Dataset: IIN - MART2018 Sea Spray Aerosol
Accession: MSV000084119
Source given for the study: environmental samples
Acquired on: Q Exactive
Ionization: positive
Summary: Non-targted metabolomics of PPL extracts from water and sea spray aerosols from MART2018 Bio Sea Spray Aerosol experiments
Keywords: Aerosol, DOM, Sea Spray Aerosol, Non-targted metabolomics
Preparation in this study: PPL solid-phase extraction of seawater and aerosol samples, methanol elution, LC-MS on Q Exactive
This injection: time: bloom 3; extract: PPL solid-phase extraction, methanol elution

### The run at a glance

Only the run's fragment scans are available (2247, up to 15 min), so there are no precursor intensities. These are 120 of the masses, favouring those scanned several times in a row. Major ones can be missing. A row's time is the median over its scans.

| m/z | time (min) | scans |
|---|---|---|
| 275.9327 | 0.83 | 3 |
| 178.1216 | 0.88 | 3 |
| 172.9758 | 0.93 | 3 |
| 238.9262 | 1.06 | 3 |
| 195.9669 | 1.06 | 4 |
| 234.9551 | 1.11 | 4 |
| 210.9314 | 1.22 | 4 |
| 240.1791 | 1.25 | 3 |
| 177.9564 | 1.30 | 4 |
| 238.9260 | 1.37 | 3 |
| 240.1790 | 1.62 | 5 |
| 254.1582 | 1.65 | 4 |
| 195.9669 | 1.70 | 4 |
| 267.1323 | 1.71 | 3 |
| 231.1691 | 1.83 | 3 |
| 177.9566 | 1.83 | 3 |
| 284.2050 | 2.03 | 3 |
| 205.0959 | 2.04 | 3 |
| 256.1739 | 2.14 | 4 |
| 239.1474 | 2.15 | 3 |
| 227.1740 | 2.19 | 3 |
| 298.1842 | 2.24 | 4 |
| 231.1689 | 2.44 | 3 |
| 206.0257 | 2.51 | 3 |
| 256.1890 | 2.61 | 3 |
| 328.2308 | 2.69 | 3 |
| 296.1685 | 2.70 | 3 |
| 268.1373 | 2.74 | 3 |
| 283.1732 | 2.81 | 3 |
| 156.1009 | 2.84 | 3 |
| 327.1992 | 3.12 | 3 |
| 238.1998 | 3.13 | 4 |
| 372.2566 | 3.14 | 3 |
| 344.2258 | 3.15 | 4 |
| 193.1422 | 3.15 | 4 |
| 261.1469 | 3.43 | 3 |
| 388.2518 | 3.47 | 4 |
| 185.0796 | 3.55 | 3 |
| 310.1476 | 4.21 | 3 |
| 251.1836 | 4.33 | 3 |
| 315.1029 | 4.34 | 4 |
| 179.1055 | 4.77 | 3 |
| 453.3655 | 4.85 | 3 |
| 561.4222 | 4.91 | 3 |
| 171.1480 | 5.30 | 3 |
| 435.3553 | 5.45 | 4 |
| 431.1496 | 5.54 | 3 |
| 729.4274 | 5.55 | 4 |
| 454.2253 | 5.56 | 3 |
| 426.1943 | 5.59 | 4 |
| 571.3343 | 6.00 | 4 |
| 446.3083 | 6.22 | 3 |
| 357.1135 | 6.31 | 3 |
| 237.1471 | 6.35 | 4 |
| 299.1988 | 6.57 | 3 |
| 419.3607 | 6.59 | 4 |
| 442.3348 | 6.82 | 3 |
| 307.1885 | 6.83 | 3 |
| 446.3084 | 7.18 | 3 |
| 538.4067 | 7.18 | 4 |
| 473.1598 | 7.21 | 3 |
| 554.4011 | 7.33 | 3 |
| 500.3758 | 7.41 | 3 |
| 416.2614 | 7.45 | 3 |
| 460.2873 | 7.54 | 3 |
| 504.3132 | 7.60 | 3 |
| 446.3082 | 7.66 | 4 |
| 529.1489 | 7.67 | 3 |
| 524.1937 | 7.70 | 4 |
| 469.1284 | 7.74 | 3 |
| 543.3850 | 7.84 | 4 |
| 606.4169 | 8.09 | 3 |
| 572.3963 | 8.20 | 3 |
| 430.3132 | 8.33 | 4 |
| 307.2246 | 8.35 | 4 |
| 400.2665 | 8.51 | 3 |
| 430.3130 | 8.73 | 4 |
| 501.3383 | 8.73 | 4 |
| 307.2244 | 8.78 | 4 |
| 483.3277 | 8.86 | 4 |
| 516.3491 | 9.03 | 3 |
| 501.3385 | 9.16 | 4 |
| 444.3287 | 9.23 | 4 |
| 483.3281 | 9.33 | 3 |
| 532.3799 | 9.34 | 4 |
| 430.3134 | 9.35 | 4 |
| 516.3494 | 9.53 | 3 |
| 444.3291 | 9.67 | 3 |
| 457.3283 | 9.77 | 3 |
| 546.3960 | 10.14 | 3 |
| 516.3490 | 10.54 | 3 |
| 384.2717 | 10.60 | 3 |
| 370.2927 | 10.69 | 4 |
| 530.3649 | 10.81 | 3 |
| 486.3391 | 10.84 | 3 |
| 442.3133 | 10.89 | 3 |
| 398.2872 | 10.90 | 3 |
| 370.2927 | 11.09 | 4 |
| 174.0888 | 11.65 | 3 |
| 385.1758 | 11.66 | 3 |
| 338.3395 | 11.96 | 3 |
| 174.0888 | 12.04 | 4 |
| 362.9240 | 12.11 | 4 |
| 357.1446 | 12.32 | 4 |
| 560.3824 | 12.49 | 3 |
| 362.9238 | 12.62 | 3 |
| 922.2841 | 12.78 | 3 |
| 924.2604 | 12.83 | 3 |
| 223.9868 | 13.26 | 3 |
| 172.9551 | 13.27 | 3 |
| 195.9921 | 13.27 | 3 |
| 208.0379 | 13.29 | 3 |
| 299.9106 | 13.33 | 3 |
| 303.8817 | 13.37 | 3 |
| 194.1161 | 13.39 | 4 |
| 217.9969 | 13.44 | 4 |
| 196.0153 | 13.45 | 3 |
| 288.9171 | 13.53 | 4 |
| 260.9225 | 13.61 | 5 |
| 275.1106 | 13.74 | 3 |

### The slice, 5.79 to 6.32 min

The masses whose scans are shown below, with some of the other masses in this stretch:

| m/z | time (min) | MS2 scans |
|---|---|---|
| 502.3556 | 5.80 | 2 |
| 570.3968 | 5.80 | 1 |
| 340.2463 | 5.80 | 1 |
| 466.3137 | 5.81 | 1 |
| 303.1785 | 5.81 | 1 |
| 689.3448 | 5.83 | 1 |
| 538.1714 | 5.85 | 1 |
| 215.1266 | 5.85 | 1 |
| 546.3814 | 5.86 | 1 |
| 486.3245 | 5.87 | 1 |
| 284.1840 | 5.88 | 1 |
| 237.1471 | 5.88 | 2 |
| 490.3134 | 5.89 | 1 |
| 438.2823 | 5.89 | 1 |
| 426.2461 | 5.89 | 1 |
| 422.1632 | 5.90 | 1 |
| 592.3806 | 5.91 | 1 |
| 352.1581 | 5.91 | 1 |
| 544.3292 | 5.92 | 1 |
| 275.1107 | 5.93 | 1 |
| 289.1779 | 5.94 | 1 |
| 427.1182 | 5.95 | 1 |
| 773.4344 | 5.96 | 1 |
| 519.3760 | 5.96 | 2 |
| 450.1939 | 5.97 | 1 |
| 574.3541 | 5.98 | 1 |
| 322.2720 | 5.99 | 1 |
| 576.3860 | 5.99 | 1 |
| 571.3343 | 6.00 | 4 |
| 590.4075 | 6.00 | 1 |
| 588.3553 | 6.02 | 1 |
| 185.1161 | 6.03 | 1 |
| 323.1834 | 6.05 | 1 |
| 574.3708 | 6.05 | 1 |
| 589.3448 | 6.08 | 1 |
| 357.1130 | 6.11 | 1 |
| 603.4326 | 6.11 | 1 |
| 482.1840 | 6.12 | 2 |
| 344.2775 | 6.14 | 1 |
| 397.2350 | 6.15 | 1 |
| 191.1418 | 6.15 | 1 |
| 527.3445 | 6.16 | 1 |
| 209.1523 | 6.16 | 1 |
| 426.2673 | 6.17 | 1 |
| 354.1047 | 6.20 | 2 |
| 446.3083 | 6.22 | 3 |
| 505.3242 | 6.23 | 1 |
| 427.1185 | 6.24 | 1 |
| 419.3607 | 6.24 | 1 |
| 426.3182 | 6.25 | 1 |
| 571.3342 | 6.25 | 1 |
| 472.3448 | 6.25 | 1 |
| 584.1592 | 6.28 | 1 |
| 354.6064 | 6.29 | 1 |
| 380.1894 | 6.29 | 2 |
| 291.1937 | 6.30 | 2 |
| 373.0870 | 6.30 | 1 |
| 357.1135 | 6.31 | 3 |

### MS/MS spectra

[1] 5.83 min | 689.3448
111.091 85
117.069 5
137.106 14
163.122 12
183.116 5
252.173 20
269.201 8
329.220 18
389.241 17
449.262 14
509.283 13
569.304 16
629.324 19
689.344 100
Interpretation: Mass differences fit C2H4O2 to 629.324, C6H12O6 to 509.283. Candidate ion formulas, none certain: C32H53N2O14+, score 0.57. If C32H53N2O14+: fragment formulas: 629.324 C30H49N2O12+, 569.304 C28H45N2O10+, 509.283 C26H41N2O8+, 449.262 C24H37N2O6+, 389.241 C22H33N2O4+, 329.220 C20H29N2O2+, 252.173 C18H22N+, 183.116 C14H15+, 163.122 C10H15N2+, 137.106 C8H13N2+, 117.069 C9H9+, 111.091 C6H11N2+. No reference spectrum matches.

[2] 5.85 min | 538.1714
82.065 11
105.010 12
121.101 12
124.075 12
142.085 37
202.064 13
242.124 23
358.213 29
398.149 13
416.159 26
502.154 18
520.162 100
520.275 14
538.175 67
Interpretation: Mass differences fit H2O to 520.162. Small ions: 142.085 C7H12NO2+, 124.075 C7H10NO+, 121.101 C9H13+, 82.065 C5H8N+. No confident formula. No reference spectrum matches.

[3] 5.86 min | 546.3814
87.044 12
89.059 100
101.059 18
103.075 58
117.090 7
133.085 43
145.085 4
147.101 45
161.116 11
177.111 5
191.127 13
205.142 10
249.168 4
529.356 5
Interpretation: Best ion formula, uncertain: C25H56NO11+.
Candidates for C25H52O11 [M+NH4]+, with the chance of each: CCCCOCCOCCOCCOCCOCCOCCOCCOCCOCCOCCOC, p=0.24 | none of these, p=0.76
Fragment ions: 87.044 C4H7O2+ | 89.059 C4H9O2+ | 101.059 C5H9O2+ | 103.075 C5H11O2+ | 117.090 C6H13O2+ | 133.085 C6H13O3+ | 147.101 C7H15O3+ | 161.116 C8H17O3+ | 177.111 C8H17O4+ | 191.127 C9H19O4+ | 205.142 C10H21O4+ | 529.356 C25H53O11+ (NH3 lost)

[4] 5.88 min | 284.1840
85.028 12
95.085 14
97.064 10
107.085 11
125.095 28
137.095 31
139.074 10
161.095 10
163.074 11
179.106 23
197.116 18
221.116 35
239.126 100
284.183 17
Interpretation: Best ion formula, uncertain: C15H26NO4+. The call may need more than this one scan.
Fragment ions: 85.028 C4H5O2+ | 95.085 C7H11+ | 97.064 C6H9O+ | 107.085 C8H11+ | 125.095 C8H13O+ | 137.095 C9H13O+ | 139.074 C8H11O2+ | 179.106 C11H15O2+ | 197.116 C11H17O3+ (C4H9NO lost) | 221.116 C13H17O3+ | 239.126 C13H19O4+ (C2H7N lost) | 284.183 C15H26NO4+ precursor

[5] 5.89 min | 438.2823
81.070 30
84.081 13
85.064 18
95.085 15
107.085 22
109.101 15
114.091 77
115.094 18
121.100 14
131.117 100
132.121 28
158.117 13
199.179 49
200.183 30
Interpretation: Small ions: 158.117 C8H16NO2+, 131.117 C6H15N2O+, 121.100 C9H13+, 114.091 C6H12NO+, 109.101 C8H13+, 107.085 C8H11+, 95.085 C7H11+, 85.064 C5H9O+, 84.081 C5H10N+, 81.070 C6H9+. Candidate ion formulas, none certain: C25H36N5O2+, score 0.21. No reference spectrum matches.

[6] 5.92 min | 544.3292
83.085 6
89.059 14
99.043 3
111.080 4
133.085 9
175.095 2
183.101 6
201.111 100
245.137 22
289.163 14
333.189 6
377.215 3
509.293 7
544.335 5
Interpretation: Tentatively O=C(CCCCCCC(=O)OCCOCCOCCOCCO)OCCOCCOCCOCCO (C24H46O12, [M+NH4]+). Class: Fatty Acyls.
Candidates for C24H46O12 [M+NH4]+, with the chance of each: O=C(CCCCCCC(=O)OCCOCCOCCOCCO)OCCOCCOCCOCCO, p=0.62 | none of these, p=0.38
Fragment ions: 83.085 C6H11+ | 89.059 C4H9O2+ | 133.085 C6H13O3+ | 183.101 C10H15O3+ | 201.111 C10H17O4+ | 245.137 C12H21O5+ | 289.163 C14H25O6+ | 509.293 C24H45O11+ (H2O + NH3 lost) | 544.335 C24H50NO12+ precursor

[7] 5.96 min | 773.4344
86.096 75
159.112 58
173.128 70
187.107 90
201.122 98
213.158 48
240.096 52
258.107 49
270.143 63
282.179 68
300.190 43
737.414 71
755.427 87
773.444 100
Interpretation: Mass differences fit 2 H2O to 737.414. Small ions: 173.128 C8H17N2O2+, 159.112 C7H15N2O2+, 86.096 C5H12N+. No confident formula. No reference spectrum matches.

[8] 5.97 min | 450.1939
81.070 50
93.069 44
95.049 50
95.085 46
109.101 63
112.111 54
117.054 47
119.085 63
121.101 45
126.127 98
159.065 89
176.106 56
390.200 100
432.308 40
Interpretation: Small ions: 126.127 C8H16N+, 121.101 C9H13+, 119.085 C9H11+, 117.054 C5H9O3+, 112.111 C7H14N+, 109.101 C8H13+, 95.085 C7H11+, 95.049 C6H7O+, 93.069 C7H9+, 81.070 C6H9+. No confident formula. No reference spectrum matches.

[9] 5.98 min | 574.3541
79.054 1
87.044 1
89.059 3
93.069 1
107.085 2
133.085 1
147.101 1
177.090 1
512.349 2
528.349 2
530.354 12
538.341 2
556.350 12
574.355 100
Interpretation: Mass differences fit CH2O2 to 528.349. Small ions: 147.101 C7H15O3+, 133.085 C6H13O3+, 107.085 C8H11+, 93.069 C7H9+, 89.059 C4H9O2+, 87.044 C4H7O2+, 79.054 C6H7+. No confident formula. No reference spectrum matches.

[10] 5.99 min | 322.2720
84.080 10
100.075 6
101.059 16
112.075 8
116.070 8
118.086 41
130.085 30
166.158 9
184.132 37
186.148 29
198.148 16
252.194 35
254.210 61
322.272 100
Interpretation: Ion C20H36NO2+, likely [M+H]+ of C20H35NO2; structure open.
Fragment ions: 84.080 C5H10N+ | 100.075 C5H10NO+ | 101.059 C5H9O2+ | 112.075 C6H10NO+ | 116.070 C5H10NO2+ | 118.086 C5H12NO2+ | 130.085 C6H12NO2+ | 166.158 C11H20N+ | 184.132 C10H18NO2+ | 186.148 C10H20NO2+ | 198.148 C11H20NO2+ | 252.194 C15H26NO2+ (C5H10 lost) | 254.210 C15H28NO2+ (C5H8 lost) | 322.272 C20H36NO2+ precursor

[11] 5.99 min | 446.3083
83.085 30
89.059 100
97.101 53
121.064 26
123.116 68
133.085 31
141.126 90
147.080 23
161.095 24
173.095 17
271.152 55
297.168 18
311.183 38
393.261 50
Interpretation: Ion C23H44NO7+, likely [M+NH4]+ of C23H40O7; structure open.
Fragment ions: 83.085 C6H11+ | 89.059 C4H9O2+ | 97.101 C7H13+ | 121.064 C8H9O+ | 123.116 C9H15+ | 133.085 C6H13O3+ | 141.126 C9H17O+ | 147.080 C10H11O+ | 161.095 C11H13O+ | 173.095 C12H13O+ | 271.152 C14H23O5+ | 393.261 C23H37O5+ (2 H2O + NH3 lost)

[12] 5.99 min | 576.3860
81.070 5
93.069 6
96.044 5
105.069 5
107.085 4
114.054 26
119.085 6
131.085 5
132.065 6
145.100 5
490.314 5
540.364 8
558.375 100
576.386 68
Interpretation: Composition C33H54NO7+; not identified further.
Fragment ions: 81.070 C6H9+ | 93.069 C7H9+ | 96.044 C5H6NO+ | 105.069 C8H9+ | 114.054 C5H8NO2+ | 119.085 C9H11+ | 131.085 C10H11+ | 132.065 C5H10NO3+ | 145.100 C11H13+ | 490.314 C28H44NO6+ (C5H10O lost) | 540.364 C33H50NO5+ (2 H2O lost) | 558.375 C33H52NO6+ (H2O lost) | 576.386 C33H54NO7+ precursor

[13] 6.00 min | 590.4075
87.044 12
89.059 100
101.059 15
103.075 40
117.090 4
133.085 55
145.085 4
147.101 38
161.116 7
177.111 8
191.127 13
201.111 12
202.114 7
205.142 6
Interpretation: Ion C27H60NO12+, likely [M+NH4]+ of C27H56O12; structure open. Class: Organooxygen compounds.
Fragment ions: 87.044 C4H7O2+ | 89.059 C4H9O2+ | 101.059 C5H9O2+ | 103.075 C5H11O2+ | 117.090 C6H13O2+ | 133.085 C6H13O3+ | 147.101 C7H15O3+ | 161.116 C8H17O3+ | 177.111 C8H17O4+ | 191.127 C9H19O4+ | 201.111 C10H17O4+ | 205.142 C10H21O4+

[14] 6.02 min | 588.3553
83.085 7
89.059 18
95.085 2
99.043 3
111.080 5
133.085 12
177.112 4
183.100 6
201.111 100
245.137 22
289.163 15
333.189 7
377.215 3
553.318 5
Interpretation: Ion C26H54NO13+, likely [M+NH4]+ of C26H50O13; structure open. Class: Fatty Acyls.
Candidates for C26H50O13 [M+NH4]+, with the chance of each: O=C(CCCCCCC(=O)OCCOCCOCCOCCOCCO)OCCOCCOCCOCCO (in silico), p=0.19 | none of these, p=0.81
Fragment ions: 83.085 C6H11+ | 89.059 C4H9O2+ | 111.080 C7H11O+ | 133.085 C6H13O3+ | 183.100 C10H15O3+ | 201.111 C10H17O4+ | 245.137 C12H21O5+ | 289.163 C14H25O6+ | 553.318 C26H49O12+ (H2O + NH3 lost)

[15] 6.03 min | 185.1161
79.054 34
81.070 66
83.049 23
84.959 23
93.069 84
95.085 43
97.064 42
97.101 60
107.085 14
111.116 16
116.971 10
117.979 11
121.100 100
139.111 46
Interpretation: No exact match. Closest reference: Allyl hexanoate, C=CCOC(=O)CCCCC ([M+H]+ 157.1223), shifted by +27.9949 (+CO). Likely C10H16O3, observed as [M+H]+. The formula is firmer than the structure.
Fragment ions: 79.054 C6H7+ | 81.070 C6H9+ | 83.049 C5H7O+ | 93.069 C7H9+ (C3H8O3 lost) | 95.085 C7H11+ (C3H6O3 lost) | 97.064 C6H9O+ (C4H8O2 lost) | 97.101 C7H13+ (C3H4O3 lost) | 111.116 C8H15+ (C2H2O3 lost) | 121.100 C9H13+ (CH2O2 + H2O lost) | 139.111 C9H15O+ (CH2O2 lost)

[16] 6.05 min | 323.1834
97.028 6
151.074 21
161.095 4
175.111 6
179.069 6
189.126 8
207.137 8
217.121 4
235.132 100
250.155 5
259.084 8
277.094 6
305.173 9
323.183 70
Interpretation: Composition C18H27O5+; not identified further.
Fragment ions: 97.028 C5H5O2+ | 151.074 C9H11O2+ | 175.111 C12H15O+ | 179.069 C10H11O3+ | 189.126 C13H17O+ | 207.137 C13H19O2+ | 217.121 C14H17O2+ | 235.132 C14H19O3+ (C4H8O2 lost) | 305.173 C18H25O4+ (H2O lost) | 323.183 C18H27O5+ precursor

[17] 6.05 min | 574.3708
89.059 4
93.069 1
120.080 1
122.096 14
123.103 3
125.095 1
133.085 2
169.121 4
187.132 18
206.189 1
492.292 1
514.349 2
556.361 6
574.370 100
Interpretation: Best ion formula, uncertain: C33H52NO7+. Another ion of the same compound would help confirm this.
Fragment ions: 93.069 C7H9+ | 120.080 C8H10N+ | 122.096 C8H12N+ | 125.095 C8H13O+ | 169.121 C10H17O2+ | 187.132 C10H19O3+ | 206.189 C14H24N+ | 492.292 C27H42NO7+ (C6H10 lost) | 514.349 C31H48NO5+ (C2H4O2 lost) | 556.361 C33H50NO6+ (H2O lost) | 574.370 C33H52NO7+ precursor

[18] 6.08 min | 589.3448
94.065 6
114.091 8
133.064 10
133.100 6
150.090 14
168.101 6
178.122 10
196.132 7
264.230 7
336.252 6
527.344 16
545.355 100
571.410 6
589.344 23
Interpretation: Best ion formula, uncertain: C32H49N2O8+.
Fragment ions: 94.065 C6H8N+ | 114.091 C6H12NO+ | 133.064 C9H9O+ | 133.100 C10H13+ | 150.090 C9H12NO+ | 168.101 C9H14NO2+ | 178.122 C11H16NO+ | 196.132 C11H18NO2+ | 264.230 C17H30NO+ | 336.252 C20H34NO3+ | 527.344 C31H47N2O5+ (CH2O3 lost) | 545.355 C31H49N2O6+ (CO2 lost) | 589.344 C32H49N2O8+ precursor

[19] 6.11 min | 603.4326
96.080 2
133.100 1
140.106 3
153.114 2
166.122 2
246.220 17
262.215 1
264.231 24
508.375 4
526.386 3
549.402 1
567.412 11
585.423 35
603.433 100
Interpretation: Composition C35H59N2O6+; not identified further.
Fragment ions: 96.080 C6H10N+ | 133.100 C10H13+ | 140.106 C8H14NO+ | 166.122 C10H16NO+ | 246.220 C17H28N+ | 264.231 C17H30NO+ | 508.375 C33H50NO3+ | 526.386 C33H52NO4+ (C2H7NO2 lost) | 567.412 C35H55N2O4+ (2 H2O lost) | 585.423 C35H57N2O5+ (H2O lost) | 603.433 C35H59N2O6+ precursor

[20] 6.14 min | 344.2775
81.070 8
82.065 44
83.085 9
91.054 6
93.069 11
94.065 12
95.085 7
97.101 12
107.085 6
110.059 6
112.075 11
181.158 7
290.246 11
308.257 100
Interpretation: Composition C19H38NO4+; not identified further.
Fragment ions: 81.070 C6H9+ | 82.065 C5H8N+ | 83.085 C6H11+ | 91.054 C7H7+ | 93.069 C7H9+ | 94.065 C6H8N+ | 95.085 C7H11+ | 97.101 C7H13+ | 107.085 C8H11+ | 110.059 C6H8NO+ | 112.075 C6H10NO+ | 181.158 C12H21O+ | 290.246 C19H32NO+ (3 H2O lost) | 308.257 C19H34NO2+ (2 H2O lost)

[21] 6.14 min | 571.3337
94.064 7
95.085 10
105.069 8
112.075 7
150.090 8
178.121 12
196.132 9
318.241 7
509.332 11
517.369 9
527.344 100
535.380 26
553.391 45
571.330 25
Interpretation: Ion C32H47N2O7+, likely [M+H]+ of C32H46N2O7; structure open.
Fragment ions: 94.064 C6H8N+ | 95.085 C7H11+ | 105.069 C8H9+ | 112.075 C6H10NO+ | 150.090 C9H12NO+ | 178.121 C11H16NO+ | 196.132 C11H18NO2+ | 318.241 C20H32NO2+ | 527.344 C31H47N2O5+ (CO2 lost) | 571.330 C32H47N2O7+ precursor

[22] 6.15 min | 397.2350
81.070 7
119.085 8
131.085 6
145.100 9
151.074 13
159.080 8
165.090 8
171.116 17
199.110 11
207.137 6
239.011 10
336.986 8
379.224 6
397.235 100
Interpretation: Composition C25H33O4+; not identified further. Class: Prenol lipids.
Fragment ions: 81.070 C6H9+ | 119.085 C9H11+ | 131.085 C10H11+ | 145.100 C11H13+ | 151.074 C9H11O2+ | 159.080 C11H11O+ | 165.090 C10H13O2+ | 171.116 C13H15+ | 199.110 C14H15O+ | 207.137 C13H19O2+ | 379.224 C25H31O3+ (H2O lost) | 397.235 C25H33O4+ precursor

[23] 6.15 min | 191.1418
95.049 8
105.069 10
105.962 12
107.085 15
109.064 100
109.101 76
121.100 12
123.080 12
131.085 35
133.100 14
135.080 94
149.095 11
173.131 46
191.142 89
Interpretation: Composition C13H19O+; not identified further.
Fragment ions: 95.049 C6H7O+ (C7H12 lost) | 105.069 C8H9+ (C5H10O lost) | 107.085 C8H11+ (C5H8O lost) | 109.064 C7H9O+ (C6H10 lost) | 109.101 C8H13+ (C5H6O lost) | 121.100 C9H13+ (C4H6O lost) | 123.080 C8H11O+ (C5H8 lost) | 131.085 C10H11+ (C3H8O lost) | 133.100 C10H13+ (C3H6O lost) | 135.080 C9H11O+ (C4H8 lost) | 149.095 C10H13O+ (C3H6 lost) | 173.131 C13H17+ (H2O lost) | 191.142 C13H19O+ precursor

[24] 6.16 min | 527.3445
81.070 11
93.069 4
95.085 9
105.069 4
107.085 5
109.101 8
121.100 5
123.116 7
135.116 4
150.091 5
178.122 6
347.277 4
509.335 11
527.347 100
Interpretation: Best ion formula, uncertain: C31H47N2O5+.
Fragment ions: 81.070 C6H9+ | 93.069 C7H9+ | 95.085 C7H11+ | 105.069 C8H9+ | 107.085 C8H11+ | 109.101 C8H13+ | 121.100 C9H13+ | 123.116 C9H15+ | 135.116 C10H15+ | 150.091 C9H12NO+ | 178.122 C11H16NO+ | 347.277 C19H39O5+ | 509.335 C31H45N2O4+ (H2O lost) | 527.347 C31H47N2O5+ precursor

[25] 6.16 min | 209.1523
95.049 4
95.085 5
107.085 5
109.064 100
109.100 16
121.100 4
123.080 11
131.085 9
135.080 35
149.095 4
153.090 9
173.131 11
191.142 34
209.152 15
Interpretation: Ion C13H21O2+, likely [M+H]+ of C13H20O2; structure open.
Fragment ions: 95.085 C7H11+ | 107.085 C8H11+ | 109.064 C7H9O+ | 109.100 C8H13+ | 121.100 C9H13+ (C4H8O2 lost) | 123.080 C8H11O+ (C5H10O lost) | 131.085 C10H11+ | 135.080 C9H11O+ (C4H10O lost) | 149.095 C10H13O+ (C3H8O lost) | 153.090 C9H13O2+ (C4H8 lost) | 173.131 C13H17+ (2 H2O lost) | 191.142 C13H19O+ (H2O lost) | 209.152 C13H21O2+ precursor

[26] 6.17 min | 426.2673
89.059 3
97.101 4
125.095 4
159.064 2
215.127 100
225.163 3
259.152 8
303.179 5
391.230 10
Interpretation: Ion C19H40NO9+, likely [M+NH4]+ of C19H36O9; structure open.
Candidates for C19H36O9 [M+NH4]+, with the chance of each: O=C(O)CCCCCCCC(=O)OCCOCCOCCOCCOCCO (in silico), p=0.16 | none of these, p=0.84
Fragment ions: 125.095 C8H13O+ | 215.127 C11H19O4+ | 391.230 C19H35O8+ (H2O + NH3 lost)

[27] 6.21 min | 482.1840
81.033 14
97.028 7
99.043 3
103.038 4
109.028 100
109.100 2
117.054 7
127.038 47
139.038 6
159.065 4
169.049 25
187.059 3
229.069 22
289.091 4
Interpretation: Composition C19H32NO13+; not identified further.
Fragment ions: 81.033 C5H5O+ | 97.028 C5H5O2+ | 109.028 C6H5O2+ | 117.054 C5H9O3+ | 127.038 C6H7O3+ | 139.038 C7H7O3+ | 169.049 C8H9O4+ | 229.069 C10H13O6+

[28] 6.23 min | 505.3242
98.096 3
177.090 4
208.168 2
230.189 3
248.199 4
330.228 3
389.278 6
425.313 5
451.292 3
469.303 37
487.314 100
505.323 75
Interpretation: Composition C28H45N2O6+; not identified further.
Fragment ions: 389.278 C23H37N2O3+ | 425.313 C27H41N2O2+ (CH4O4 lost) | 469.303 C28H41N2O4+ (2 H2O lost) | 487.314 C28H43N2O5+ (H2O lost) | 505.323 C28H45N2O6+ precursor

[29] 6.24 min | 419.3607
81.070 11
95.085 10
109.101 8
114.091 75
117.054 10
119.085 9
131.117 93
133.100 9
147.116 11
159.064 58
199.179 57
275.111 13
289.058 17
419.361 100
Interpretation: Ion C26H47N2O2+, likely [M+H]+ of C26H46N2O2; structure open.
Fragment ions: 81.070 C6H9+ | 95.085 C7H11+ | 109.101 C8H13+ | 114.091 C6H12NO+ | 119.085 C9H11+ | 131.117 C6H15N2O+ | 133.100 C10H13+ | 147.116 C11H15+ | 199.179 C11H23N2O+ | 419.361 C26H47N2O2+ precursor

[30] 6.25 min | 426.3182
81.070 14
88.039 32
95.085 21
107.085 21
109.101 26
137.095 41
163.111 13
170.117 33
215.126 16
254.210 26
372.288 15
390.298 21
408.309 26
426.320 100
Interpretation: Composition C24H44NO5+; not identified further.
Fragment ions: 81.070 C6H9+ | 88.039 C3H6NO2+ | 95.085 C7H11+ | 107.085 C8H11+ | 109.101 C8H13+ | 137.095 C9H13O+ | 163.111 C11H15O+ | 170.117 C9H16NO2+ | 215.126 C11H19O4+ | 254.210 C15H28NO2+ | 372.288 C24H38NO2+ (3 H2O lost) | 390.298 C24H40NO3+ (2 H2O lost) | 408.309 C24H42NO4+ (H2O lost) | 426.320 C24H44NO5+ precursor

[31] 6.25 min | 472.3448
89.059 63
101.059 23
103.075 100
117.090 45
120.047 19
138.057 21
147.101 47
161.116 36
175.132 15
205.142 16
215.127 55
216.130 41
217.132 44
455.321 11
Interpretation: Ion C22H50NO9+, likely [M+NH4]+ of C22H46O9; structure open. Class: Organooxygen compounds.
Fragment ions: 89.059 C4H9O2+ | 101.059 C5H9O2+ | 103.075 C5H11O2+ | 117.090 C6H13O2+ | 147.101 C7H15O3+ | 161.116 C8H17O3+ | 175.132 C9H19O3+ | 205.142 C10H21O4+ | 215.127 C11H19O4+

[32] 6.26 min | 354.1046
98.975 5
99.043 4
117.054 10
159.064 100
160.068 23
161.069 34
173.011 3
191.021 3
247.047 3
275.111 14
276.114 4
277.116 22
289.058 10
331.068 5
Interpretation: Small ions: 159.064 C7H11O4+, 117.054 C5H9O3+. No confident formula. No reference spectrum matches.

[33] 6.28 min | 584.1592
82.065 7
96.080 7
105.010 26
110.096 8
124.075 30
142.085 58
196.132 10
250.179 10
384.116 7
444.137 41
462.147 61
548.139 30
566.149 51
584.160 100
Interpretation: Mass differences fit H2O to 566.149, 2 H2O to 548.139. Small ions: 142.085 C7H12NO2+, 124.075 C7H10NO+, 110.096 C7H12N+, 96.080 C6H10N+, 82.065 C5H8N+. No confident formula. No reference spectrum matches.

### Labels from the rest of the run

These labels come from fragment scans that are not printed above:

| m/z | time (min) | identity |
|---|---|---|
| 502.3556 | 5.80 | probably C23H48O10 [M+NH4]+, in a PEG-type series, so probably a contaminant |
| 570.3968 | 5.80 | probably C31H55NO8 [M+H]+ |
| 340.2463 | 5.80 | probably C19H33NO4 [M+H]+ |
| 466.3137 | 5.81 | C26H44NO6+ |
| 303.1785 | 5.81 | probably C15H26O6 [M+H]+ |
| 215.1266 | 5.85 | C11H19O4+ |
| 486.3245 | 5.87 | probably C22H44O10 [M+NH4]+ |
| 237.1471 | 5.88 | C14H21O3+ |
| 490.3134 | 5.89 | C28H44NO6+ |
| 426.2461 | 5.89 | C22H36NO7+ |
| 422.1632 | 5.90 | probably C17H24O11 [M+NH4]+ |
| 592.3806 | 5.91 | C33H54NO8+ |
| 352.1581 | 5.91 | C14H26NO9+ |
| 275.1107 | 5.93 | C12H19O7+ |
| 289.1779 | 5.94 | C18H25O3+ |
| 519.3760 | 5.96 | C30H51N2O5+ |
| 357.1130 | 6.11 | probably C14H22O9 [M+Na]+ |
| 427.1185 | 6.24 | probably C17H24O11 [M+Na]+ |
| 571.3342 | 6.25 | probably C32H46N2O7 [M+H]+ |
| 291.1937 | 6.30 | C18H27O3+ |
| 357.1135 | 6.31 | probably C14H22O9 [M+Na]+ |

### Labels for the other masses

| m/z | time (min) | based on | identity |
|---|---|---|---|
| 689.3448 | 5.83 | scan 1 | unknown |
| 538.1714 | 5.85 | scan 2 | unknown |
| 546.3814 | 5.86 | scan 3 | tentatively C25H56NO11+, in a PEG-type series, so probably a contaminant |
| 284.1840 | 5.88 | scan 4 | tentatively C15H26NO4+ |
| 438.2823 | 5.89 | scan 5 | unknown |
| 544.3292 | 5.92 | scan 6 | tentatively O=C(CCCCCCC(=O)OCCOCCOCCOCCO)OCCOCCOCCOCCO, C24H46O12 [M+NH4]+, usually a lab contaminant |
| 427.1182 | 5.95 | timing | probably [M+Na]+ of the molecule that gives 422.1632 (C17H24O11) |
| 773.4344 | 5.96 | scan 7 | unknown |
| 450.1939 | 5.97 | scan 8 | unknown |
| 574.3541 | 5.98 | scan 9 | unknown |
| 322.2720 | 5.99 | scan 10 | probably C20H35NO2 [M+H]+ |
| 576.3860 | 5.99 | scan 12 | C33H54NO7+ |
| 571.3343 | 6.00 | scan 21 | probably C32H46N2O7 [M+H]+ |
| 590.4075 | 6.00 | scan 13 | probably C27H56O12 [M+NH4]+, in a PEG-type series, so probably a contaminant |
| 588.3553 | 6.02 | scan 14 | probably C26H50O13 [M+NH4]+ |
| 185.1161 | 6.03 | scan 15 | probably C10H16O3 [M+H]+ |
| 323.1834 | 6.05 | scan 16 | C18H27O5+ |
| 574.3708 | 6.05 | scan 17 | tentatively C33H52NO7+ |
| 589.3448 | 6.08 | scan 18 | tentatively C32H49N2O8+ |
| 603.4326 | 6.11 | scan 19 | C35H59N2O6+ |
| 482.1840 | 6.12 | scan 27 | C19H32NO13+ |
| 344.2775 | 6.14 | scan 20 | C19H38NO4+ |
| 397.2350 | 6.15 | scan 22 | C25H33O4+ |
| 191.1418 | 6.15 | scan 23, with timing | probably [M+H-H2O]+ of the molecule that gives 209.1523 (C13H20O2) |
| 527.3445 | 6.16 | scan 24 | tentatively C31H47N2O5+ |
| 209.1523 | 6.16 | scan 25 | probably C13H20O2 [M+H]+ |
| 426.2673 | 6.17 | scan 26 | probably C19H36O9 [M+NH4]+ |
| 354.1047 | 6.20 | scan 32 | unknown |
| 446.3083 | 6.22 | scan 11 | probably C23H40O7 [M+NH4]+ |
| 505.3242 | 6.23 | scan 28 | C28H45N2O6+ |
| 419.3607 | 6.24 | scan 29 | probably C26H46N2O2 [M+H]+ |
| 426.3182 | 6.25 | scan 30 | C24H44NO5+ |
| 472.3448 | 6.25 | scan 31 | probably C22H46O9 [M+NH4]+ |
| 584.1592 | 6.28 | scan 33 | unknown |
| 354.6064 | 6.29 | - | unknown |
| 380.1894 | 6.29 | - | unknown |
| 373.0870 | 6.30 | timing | probably [M+K]+ of the molecule that gives 357.1135 (C14H22O9) |

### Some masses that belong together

- At 5.90 min, 2 masses probably come from one molecule, C17H24O11: 422.1632 [M+NH4]+ and 427.1182 [M+Na]+.
- At 6.16 min, 2 masses probably come from one molecule, C13H20O2: 209.1523 [M+H]+ and 191.1418 [M+H-H2O]+.
- At 6.31 min, 2 masses probably come from one molecule, C14H22O9: 357.1135 [M+Na]+ and 373.0870 [M+K]+.